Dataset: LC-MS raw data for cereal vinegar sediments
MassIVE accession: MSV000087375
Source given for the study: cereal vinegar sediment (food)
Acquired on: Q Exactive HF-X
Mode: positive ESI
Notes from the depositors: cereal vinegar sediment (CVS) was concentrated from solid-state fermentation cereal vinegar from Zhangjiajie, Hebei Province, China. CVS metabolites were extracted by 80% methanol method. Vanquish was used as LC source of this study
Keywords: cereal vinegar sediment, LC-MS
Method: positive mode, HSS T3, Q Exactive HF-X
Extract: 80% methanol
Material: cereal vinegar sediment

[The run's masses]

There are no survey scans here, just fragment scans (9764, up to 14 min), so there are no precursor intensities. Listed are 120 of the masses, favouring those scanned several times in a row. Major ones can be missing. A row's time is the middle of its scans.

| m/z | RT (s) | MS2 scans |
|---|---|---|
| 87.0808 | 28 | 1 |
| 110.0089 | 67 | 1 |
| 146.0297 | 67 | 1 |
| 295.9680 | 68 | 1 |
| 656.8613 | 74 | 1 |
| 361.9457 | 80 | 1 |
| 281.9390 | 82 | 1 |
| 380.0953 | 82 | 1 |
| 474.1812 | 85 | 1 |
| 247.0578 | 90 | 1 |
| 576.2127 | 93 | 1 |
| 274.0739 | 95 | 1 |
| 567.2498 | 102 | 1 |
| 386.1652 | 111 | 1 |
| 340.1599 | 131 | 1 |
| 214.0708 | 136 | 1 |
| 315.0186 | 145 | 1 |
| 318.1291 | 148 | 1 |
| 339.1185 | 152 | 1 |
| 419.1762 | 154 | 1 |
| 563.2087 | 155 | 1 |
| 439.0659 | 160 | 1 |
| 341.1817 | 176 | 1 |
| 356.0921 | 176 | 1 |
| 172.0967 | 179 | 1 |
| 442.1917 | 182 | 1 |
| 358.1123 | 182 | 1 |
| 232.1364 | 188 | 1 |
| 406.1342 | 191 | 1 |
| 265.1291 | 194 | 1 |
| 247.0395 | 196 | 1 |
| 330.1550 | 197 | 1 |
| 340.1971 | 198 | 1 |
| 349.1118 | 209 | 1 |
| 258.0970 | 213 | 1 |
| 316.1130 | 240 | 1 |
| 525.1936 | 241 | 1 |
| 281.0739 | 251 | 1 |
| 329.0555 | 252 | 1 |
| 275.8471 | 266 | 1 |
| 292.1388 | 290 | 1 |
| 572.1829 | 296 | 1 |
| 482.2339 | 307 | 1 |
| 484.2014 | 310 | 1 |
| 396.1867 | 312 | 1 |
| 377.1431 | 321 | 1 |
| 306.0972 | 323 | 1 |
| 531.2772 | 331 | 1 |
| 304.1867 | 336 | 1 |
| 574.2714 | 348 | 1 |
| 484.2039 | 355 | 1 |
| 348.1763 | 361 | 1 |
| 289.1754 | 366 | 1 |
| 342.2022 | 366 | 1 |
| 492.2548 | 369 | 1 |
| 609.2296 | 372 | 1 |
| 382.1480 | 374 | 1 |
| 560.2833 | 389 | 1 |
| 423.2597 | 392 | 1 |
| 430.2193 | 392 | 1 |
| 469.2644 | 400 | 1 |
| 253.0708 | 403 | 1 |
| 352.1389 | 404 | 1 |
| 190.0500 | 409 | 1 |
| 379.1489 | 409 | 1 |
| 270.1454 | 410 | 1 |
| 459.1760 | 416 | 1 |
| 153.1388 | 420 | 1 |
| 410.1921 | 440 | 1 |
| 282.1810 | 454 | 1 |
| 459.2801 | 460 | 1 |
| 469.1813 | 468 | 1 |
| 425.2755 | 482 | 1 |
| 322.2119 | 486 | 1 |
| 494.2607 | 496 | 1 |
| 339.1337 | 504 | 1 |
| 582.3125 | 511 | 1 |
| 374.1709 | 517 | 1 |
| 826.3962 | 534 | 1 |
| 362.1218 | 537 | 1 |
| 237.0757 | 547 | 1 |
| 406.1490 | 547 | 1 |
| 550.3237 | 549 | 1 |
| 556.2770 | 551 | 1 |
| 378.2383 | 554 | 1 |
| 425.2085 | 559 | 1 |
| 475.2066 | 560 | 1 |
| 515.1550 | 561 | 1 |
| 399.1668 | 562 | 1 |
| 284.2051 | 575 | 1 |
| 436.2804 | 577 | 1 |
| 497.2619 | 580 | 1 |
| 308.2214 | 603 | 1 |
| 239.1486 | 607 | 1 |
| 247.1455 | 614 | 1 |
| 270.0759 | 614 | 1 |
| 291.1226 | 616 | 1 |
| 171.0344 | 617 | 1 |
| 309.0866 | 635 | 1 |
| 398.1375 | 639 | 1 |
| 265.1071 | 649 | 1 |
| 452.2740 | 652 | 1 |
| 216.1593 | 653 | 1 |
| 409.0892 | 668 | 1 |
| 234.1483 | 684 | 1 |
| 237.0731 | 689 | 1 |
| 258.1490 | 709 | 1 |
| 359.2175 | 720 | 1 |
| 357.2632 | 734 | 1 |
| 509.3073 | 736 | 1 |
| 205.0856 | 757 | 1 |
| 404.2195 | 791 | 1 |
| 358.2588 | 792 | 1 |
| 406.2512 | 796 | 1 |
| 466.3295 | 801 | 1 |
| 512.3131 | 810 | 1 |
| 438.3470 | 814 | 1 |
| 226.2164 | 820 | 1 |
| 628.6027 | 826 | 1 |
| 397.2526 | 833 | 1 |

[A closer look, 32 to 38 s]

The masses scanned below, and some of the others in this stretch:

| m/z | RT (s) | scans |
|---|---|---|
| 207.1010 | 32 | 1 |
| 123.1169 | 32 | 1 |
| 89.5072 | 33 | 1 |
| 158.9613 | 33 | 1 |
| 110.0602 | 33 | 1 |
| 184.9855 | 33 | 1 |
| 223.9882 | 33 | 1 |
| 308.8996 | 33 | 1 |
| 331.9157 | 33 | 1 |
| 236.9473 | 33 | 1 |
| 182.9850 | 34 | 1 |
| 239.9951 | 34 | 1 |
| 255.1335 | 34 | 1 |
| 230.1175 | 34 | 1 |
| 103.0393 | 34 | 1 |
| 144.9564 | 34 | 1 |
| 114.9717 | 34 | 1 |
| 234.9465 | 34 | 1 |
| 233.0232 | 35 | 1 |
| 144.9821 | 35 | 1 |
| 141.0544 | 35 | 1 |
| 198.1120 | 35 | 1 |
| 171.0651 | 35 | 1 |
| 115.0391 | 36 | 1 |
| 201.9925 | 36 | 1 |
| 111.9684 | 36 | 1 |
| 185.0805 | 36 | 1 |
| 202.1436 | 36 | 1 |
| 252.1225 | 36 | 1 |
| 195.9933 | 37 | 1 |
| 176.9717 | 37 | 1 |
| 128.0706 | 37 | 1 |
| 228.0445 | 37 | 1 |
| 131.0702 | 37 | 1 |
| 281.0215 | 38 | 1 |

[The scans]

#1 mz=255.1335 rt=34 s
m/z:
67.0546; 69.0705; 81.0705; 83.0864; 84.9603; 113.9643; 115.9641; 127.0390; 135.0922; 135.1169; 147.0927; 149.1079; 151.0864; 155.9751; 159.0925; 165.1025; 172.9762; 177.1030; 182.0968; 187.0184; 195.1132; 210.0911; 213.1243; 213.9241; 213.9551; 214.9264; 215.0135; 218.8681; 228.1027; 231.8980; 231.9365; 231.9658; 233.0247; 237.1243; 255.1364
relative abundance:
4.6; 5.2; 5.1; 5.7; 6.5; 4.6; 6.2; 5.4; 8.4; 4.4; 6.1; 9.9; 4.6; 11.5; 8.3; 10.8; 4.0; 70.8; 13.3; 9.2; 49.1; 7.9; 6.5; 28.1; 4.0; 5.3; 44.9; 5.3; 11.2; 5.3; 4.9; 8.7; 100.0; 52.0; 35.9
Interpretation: Ion formula probably C12H19N2O4+.

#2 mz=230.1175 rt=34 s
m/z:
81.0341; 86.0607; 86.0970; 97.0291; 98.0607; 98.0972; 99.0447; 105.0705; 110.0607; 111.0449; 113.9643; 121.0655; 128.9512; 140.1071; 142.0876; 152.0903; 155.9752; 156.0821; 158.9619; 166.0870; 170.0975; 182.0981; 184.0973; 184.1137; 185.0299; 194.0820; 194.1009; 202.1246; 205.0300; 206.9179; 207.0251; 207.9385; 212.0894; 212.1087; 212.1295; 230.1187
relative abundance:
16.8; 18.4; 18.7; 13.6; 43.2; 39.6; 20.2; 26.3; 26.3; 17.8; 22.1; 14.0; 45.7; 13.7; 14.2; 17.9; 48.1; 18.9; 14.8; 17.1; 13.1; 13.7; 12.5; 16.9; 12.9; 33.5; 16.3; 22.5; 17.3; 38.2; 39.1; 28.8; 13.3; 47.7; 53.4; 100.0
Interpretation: Ion formula probably C14H16NO2+.

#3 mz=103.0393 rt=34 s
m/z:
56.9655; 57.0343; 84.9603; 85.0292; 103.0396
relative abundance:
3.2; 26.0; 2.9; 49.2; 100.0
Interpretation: C4H7O3+; most likely C4H6O3 as [M+H]+. No structure assigned. (p = 0.91).
Chance of each structure for C4H6O3 [M+H]+:
- Acetoacetic acid, CC(=O)CC(=O)O (0.17)
- Succinic acid semialdehyde, O=CCCC(=O)O (0.09)
- other (0.74)
Fragment ions:
- m/z 103.0396 precursor
- m/z 85.0292 C4H5O2+ (H2O lost)
- m/z 57.0343 C3H5O+ (CH2O2 lost)

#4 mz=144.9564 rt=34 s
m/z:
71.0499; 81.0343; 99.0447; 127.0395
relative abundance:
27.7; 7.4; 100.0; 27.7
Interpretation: No formula scored well. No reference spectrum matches.

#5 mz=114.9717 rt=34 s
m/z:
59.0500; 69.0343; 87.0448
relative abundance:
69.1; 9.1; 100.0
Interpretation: No formula scored well. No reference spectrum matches.

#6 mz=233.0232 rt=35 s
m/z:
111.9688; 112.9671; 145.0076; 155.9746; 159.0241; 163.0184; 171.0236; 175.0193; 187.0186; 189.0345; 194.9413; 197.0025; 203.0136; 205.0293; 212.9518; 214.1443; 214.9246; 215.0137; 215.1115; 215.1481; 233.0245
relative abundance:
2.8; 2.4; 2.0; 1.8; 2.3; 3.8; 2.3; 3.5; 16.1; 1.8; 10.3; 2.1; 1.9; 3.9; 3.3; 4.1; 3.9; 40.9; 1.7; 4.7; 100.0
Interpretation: Neutral losses: H2O to 215.0137, CH2O2 to 187.0186. Ranked ion formulas (unconfirmed): C7H9N2O5S+ 0.13. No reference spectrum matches.

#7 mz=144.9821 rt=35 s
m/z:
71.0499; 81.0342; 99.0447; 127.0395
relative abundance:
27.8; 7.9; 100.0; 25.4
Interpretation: No formula scored well. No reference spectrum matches.

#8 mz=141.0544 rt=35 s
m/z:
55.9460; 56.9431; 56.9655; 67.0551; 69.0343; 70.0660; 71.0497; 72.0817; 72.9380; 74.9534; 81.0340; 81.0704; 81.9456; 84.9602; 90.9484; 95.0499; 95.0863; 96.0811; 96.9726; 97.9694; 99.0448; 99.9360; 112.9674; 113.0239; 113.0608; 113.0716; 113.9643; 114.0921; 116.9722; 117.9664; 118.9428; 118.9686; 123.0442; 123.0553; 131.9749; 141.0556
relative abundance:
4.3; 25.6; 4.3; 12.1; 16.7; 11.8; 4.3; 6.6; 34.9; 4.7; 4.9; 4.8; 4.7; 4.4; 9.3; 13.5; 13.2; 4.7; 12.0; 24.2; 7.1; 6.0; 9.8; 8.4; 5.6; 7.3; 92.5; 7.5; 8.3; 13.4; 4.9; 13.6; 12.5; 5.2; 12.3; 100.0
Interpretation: Neutral losses: H2O to 123.0442, CH2O2 to 95.0499, C2H2O3 to 67.0551. By mass alone: 113.0608 C6H9O2+, 113.0239 C5H5O3+, 99.0448 C5H7O2+, 95.0499 C6H7O+, 81.0704 C6H9+, 81.0340 C5H5O+, 69.0343 C4H5O+, 67.0551 C5H7+. No formula scored well. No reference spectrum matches.

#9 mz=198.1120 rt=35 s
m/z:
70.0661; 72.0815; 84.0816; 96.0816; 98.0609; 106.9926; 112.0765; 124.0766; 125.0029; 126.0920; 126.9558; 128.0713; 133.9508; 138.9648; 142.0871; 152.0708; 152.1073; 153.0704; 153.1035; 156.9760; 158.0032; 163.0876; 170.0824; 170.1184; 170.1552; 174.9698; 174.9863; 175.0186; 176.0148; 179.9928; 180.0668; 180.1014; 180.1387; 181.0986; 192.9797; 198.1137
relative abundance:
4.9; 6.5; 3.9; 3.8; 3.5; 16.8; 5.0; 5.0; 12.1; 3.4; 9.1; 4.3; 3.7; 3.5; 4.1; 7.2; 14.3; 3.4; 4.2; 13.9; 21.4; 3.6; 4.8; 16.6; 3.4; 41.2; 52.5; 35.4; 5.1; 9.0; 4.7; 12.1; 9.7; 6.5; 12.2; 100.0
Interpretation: Ion formula probably C10H16NO3+.

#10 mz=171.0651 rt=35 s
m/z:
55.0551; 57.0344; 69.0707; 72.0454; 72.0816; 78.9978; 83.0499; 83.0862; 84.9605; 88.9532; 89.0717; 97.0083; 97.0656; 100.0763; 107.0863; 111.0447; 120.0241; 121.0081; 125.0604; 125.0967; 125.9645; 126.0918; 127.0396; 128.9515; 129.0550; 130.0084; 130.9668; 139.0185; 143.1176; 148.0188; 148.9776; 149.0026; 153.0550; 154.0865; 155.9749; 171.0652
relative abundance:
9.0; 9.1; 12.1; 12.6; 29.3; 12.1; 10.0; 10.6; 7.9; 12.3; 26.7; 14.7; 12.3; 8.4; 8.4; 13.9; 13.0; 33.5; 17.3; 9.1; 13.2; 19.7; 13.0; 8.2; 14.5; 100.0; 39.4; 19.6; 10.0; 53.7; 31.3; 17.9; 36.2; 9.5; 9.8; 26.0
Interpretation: Ion formula probably C8H11O4+. Much of the strong signal is not assigned to this ion.

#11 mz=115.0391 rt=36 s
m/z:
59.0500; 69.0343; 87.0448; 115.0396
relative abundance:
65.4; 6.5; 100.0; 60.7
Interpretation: Composition C5H7O3+; not identified further. (p = 1.00).
Fragment ions:
- m/z 115.0396 precursor
- m/z 87.0448 C4H7O2+ (CO lost)
- m/z 69.0343 C4H5O+ (CH2O2 lost)
- m/z 59.0500 C3H7O+ (C2O2 lost)

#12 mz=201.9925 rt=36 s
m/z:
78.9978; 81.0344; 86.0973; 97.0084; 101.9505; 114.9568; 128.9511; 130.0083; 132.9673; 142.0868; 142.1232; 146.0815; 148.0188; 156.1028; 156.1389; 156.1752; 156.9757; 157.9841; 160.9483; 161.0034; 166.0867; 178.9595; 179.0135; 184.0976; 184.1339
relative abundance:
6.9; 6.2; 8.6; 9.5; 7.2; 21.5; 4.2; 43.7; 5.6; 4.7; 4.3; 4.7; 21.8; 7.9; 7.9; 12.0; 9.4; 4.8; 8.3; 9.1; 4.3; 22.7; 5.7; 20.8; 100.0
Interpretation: By mass alone: 81.0344 C5H5O+. No formula scored well. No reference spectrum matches.

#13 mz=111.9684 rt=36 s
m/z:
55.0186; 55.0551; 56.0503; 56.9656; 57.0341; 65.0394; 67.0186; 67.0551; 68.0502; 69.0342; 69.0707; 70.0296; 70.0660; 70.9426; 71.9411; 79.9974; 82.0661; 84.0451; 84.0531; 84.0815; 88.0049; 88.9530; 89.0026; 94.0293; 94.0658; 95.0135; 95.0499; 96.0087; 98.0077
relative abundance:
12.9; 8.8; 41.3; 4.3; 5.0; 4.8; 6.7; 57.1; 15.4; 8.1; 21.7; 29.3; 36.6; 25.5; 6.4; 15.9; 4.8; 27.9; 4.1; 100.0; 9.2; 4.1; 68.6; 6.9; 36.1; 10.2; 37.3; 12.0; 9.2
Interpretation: No formula scored well. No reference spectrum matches.

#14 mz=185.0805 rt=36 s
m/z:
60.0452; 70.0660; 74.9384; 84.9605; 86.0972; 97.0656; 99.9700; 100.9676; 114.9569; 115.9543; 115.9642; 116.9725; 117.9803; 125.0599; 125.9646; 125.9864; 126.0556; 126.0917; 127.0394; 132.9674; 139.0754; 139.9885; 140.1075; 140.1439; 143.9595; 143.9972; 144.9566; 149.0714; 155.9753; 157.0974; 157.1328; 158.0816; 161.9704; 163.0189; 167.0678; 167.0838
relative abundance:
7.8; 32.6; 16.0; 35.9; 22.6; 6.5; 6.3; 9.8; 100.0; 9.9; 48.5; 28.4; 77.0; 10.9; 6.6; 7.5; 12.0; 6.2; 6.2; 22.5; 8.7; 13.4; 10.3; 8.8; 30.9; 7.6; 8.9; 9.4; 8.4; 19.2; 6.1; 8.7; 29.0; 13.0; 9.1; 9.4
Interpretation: Neutral losses: C2H4O2 to 125.0599. By mass alone: 127.0394 C6H7O3+, 126.0556 C6H8NO2+, 125.0599 C7H9O2+, 97.0656 C6H9O+, 60.0452 C2H6NO+. No formula scored well. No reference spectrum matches.

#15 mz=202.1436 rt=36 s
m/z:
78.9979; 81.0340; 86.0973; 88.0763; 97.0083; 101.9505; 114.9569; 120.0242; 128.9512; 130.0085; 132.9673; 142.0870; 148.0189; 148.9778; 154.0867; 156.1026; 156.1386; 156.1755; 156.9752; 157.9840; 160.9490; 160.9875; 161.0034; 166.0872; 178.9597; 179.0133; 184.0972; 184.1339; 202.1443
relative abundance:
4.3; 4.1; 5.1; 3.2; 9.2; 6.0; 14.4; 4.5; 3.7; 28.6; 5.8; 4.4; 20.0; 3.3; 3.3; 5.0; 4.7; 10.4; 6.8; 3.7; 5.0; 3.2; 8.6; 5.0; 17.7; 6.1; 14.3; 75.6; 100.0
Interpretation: C10H20NO3+; most likely C10H19NO3 as [M+H]+. No structure assigned.

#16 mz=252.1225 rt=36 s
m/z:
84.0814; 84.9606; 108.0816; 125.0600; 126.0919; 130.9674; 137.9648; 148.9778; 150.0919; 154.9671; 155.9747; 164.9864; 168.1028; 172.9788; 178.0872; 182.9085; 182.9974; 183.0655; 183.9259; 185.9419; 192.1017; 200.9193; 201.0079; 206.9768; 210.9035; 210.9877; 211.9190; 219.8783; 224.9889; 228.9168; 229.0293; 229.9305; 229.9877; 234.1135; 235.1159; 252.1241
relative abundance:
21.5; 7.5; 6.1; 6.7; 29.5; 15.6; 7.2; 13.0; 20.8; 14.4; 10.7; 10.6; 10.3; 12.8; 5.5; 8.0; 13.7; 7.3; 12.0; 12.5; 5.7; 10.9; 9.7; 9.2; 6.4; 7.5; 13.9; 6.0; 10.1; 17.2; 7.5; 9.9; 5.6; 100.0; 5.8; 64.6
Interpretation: Ion formula probably C13H18NO4+. (p = 0.56).
Fragment ions:
- m/z 252.1241 precursor
- m/z 234.1135 C13H16NO3+ (H2O lost)
- m/z 183.0655 C9H11O4+ (C4H7N lost)
- m/z 178.0872 C10H12NO2+ (C3H6O2 lost)
- m/z 168.1028 C9H14NO2+ (C4H4O2 lost)
- m/z 150.0919 C9H12NO+ (C4H6O3 lost)
- m/z 126.0919 C7H12NO+ (C6H6O3 lost)
- m/z 125.0600 C7H9O2+ (C6H9NO2 lost)
- m/z 108.0816 C7H10N+ (C6H8O4 lost)
- m/z 84.0814 C5H10N+ (C8H8O4 lost)

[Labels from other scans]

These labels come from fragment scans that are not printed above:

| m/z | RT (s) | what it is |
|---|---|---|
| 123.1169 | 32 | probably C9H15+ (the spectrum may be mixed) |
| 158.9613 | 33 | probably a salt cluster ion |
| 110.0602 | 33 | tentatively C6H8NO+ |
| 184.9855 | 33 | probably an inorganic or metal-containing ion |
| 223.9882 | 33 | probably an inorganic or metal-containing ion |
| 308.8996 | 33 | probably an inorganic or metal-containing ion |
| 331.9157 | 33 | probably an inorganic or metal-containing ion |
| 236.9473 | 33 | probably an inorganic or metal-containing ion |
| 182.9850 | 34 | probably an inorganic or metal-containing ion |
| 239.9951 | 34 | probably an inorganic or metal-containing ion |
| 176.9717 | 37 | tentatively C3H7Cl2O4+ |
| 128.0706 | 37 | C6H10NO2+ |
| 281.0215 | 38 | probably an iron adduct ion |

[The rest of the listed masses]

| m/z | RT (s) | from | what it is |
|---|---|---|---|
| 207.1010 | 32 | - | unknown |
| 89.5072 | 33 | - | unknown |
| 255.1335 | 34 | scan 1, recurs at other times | tentatively C12H19N2O4+ (perhaps background, or a peak's tail) |
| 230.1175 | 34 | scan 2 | tentatively C14H16NO2+ |
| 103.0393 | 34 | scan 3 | probably C4H6O3 [M+H]+ |
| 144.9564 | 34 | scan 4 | unknown |
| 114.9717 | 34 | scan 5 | unknown |
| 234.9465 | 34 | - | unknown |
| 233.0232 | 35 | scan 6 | unknown |
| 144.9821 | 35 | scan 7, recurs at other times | unknown (perhaps background, or a peak's tail) |
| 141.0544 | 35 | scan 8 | unknown |
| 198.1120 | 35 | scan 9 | tentatively C10H16NO3+ |
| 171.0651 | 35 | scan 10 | tentatively C8H11O4+ (the spectrum may be mixed) |
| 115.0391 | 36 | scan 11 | C5H7O3+ |
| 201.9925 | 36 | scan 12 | unknown |
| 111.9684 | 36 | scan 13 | unknown |
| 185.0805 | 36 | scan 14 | unknown |
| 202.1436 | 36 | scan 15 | probably C10H19NO3 [M+H]+ |
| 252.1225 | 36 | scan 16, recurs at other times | tentatively C13H18NO4+ (perhaps background, or a peak's tail) |
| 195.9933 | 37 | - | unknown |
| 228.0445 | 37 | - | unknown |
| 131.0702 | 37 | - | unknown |